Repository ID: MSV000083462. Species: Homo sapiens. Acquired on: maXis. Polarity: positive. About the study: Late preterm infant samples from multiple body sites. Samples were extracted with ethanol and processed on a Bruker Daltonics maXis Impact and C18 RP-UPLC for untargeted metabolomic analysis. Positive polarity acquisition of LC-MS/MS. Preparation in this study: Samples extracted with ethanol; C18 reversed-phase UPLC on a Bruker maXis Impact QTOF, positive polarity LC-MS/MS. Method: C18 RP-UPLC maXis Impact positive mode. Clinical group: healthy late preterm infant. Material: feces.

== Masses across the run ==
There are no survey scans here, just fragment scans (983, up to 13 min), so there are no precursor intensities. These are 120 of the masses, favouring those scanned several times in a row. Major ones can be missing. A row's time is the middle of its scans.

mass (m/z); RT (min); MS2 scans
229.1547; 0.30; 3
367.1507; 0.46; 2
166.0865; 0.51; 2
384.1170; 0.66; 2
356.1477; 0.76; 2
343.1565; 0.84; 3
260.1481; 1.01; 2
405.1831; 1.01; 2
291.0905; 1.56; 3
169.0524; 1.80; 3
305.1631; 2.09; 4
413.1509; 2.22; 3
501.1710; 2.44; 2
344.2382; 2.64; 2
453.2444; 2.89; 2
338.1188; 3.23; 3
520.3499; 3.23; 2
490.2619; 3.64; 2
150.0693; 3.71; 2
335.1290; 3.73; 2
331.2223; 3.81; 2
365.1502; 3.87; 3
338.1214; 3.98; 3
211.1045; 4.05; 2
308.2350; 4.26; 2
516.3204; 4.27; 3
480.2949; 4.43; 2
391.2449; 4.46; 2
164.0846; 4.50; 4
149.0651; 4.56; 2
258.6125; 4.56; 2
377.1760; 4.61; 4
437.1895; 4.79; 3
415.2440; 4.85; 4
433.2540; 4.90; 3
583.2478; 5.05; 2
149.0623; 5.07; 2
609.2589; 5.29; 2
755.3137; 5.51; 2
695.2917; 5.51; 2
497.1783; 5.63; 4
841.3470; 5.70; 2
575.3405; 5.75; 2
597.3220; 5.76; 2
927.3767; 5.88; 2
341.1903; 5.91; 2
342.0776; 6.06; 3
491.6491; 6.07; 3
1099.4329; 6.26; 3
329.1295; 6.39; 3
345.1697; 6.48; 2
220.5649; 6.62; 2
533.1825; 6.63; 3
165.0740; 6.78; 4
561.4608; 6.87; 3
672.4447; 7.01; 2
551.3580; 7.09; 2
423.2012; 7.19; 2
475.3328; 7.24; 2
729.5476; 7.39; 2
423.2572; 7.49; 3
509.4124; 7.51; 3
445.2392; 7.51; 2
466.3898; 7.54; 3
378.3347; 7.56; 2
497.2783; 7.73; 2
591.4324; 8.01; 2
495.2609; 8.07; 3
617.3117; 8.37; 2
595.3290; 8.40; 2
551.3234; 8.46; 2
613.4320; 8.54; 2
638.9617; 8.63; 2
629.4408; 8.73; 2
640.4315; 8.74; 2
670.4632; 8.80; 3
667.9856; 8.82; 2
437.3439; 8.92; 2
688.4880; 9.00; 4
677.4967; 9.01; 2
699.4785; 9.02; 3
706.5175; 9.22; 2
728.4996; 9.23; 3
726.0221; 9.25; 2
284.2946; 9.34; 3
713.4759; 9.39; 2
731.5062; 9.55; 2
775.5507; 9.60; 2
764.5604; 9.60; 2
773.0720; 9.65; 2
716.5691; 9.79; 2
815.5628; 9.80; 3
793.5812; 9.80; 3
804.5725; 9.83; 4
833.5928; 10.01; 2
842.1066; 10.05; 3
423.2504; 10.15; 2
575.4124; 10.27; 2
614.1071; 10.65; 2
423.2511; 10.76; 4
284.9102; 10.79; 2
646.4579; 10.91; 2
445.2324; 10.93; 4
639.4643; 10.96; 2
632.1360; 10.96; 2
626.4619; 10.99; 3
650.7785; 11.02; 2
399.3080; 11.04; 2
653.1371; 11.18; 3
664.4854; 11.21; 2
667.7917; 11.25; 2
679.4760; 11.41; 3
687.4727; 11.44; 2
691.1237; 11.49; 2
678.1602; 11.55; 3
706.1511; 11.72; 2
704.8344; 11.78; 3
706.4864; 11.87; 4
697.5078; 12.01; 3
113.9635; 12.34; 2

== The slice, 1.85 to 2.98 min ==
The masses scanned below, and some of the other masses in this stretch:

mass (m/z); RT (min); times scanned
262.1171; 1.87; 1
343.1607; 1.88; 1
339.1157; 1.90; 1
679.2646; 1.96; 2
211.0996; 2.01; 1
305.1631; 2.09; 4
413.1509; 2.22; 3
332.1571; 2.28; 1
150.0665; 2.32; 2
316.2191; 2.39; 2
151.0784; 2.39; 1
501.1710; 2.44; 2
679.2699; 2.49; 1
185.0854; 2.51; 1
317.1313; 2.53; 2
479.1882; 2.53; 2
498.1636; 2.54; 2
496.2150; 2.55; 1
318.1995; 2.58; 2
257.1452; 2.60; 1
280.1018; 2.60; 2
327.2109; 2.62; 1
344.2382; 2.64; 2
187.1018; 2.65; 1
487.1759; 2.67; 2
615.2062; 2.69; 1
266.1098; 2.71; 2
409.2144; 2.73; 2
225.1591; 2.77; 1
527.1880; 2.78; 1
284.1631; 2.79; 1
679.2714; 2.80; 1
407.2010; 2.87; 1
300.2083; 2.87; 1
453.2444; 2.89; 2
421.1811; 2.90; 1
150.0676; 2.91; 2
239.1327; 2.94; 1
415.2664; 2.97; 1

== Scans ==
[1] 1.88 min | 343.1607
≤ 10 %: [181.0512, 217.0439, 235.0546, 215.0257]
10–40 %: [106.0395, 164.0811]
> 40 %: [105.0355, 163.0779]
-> Tentative formulas, best first: C18H23N4OS+ 0.10. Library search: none.

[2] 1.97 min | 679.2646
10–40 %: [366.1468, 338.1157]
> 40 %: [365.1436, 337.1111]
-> Tentative formulas, best first: C33H43O15+ 0.27. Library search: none.

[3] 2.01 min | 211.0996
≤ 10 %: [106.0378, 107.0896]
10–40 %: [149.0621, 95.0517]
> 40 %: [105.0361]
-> Tentative formulas, best first: C8H19O4S+ 0.18. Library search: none.

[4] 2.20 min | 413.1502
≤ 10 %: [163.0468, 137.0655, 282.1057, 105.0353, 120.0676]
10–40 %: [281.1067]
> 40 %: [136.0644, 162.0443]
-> Reads as metal adduct ion.

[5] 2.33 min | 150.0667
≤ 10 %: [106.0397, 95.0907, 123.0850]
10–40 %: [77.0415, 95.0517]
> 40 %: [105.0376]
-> Likely formula C7H7N3O ([M+H]+, ion C7H8N3O+). Some main peaks are unassigned, so the spectrum may be mixed.

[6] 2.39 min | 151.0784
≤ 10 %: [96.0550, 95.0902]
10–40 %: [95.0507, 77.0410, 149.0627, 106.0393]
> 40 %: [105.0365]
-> Neutral losses: C2H6O to 105.0365. Low-mass fragments fit 95.0507 C6H7O+. Tentative formulas, best first: C6H15O2S+ 0.08. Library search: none.

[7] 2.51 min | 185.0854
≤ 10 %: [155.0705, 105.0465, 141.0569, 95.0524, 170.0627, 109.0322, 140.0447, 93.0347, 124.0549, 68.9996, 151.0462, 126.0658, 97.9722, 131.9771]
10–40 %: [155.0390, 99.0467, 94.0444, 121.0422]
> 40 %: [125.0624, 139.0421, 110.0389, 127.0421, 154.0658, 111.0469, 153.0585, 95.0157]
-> Neutral losses: CH4O to 153.0585, C2H6O to 139.0421. No formula scored well. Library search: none.

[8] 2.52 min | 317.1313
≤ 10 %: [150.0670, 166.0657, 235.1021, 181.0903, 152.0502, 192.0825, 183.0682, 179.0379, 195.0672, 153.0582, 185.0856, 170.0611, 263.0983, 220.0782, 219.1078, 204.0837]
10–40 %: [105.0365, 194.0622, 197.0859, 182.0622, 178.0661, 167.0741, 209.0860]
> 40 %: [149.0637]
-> Tentative formulas, best first: C17H18FN2O3+ 0.57; C17H21N2O2S+ 0.26; C9H25N4O4S2+ 0.17. If right, neutral C17H17FN2O3, [M+H]+. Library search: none.

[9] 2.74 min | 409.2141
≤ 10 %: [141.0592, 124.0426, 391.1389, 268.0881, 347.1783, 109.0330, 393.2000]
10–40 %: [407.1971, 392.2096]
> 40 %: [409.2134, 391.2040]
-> Ion formula probably C22H30N2NaO4+. Another ion of the same compound would help confirm this.

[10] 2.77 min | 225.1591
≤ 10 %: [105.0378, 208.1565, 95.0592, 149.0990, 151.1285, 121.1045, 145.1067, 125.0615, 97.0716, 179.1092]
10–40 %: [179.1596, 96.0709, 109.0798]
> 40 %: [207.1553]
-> Ion formula probably C12H21N2O2+. A better scan would help confirm this. Some main peaks are unassigned, so the spectrum may be mixed.

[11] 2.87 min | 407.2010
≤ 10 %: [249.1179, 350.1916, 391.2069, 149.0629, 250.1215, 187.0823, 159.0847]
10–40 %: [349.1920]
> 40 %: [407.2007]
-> Tentative formulas, best first: C21H31N2O4S+ 0.14. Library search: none.

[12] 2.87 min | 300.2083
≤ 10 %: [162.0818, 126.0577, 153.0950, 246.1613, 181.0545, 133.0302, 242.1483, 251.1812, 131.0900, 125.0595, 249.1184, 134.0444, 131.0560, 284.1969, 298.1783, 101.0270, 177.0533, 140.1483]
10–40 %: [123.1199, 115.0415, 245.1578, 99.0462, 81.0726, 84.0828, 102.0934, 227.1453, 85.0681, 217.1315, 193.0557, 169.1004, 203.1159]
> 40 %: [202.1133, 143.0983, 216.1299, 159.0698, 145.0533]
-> Tentative formulas, best first: C16H31NO2P+ 0.36. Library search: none.

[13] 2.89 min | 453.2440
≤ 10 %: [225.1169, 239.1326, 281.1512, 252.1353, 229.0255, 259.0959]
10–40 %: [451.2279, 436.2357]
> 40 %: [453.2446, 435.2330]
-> Neutral losses: H2O to 435.2330. Tentative formulas, best first: C23H37N2O5S+ 0.13; C26H33N2O5+ 0.09. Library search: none.

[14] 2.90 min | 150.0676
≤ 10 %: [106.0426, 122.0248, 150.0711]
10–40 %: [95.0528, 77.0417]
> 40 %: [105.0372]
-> Ion formula probably C7H8N3O+. A better scan would help confirm this. Some main peaks are unassigned, so the spectrum may be mixed.

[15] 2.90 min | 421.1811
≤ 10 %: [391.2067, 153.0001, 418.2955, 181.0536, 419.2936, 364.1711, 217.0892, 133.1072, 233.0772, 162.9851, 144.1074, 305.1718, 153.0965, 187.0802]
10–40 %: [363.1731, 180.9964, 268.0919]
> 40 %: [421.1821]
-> Ion formula C20H30NaO8+; adduct and structure open. Another ion of the same compound would help confirm this.

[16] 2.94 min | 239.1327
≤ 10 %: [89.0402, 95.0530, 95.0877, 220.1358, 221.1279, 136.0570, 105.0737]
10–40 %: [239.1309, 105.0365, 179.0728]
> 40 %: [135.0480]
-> Tentative formulas, best first: C10H23O4S+ 0.20. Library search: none.

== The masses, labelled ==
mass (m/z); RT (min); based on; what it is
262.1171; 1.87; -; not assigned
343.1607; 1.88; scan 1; not assigned
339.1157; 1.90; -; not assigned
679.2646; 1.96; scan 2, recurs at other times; not assigned (perhaps background, or a peak's tail)
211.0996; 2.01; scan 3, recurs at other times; not assigned (perhaps background, or a peak's tail)
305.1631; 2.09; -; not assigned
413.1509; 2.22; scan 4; probably a metal adduct ion
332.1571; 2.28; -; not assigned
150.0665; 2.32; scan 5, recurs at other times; probably C7H7N3O [M+H]+ (the spectrum may be mixed) (perhaps background, or a peak's tail)
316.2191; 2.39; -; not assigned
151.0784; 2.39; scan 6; not assigned
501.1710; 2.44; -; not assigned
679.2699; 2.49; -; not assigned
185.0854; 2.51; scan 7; not assigned
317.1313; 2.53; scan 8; not assigned
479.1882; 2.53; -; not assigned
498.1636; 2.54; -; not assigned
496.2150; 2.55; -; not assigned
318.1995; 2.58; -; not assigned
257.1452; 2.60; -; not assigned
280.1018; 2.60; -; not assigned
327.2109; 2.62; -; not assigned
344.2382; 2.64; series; likely an ethoxylated polymer, one of a series with steps of C2H4O
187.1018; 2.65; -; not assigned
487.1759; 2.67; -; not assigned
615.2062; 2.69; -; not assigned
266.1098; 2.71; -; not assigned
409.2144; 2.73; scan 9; tentatively C22H30N2NaO4+
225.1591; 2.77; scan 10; tentatively C12H21N2O2+ (the spectrum may be mixed)
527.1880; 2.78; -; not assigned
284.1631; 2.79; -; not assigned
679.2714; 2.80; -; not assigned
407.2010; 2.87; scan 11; not assigned
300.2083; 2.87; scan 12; not assigned
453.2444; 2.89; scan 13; not assigned
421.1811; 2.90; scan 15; probably C20H30NaO8+
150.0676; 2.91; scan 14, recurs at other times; tentatively C7H8N3O+ (the spectrum may be mixed) (perhaps background, or a peak's tail)
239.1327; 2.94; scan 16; not assigned
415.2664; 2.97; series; likely an ethoxylated polymer, one of a series with steps of C2H4O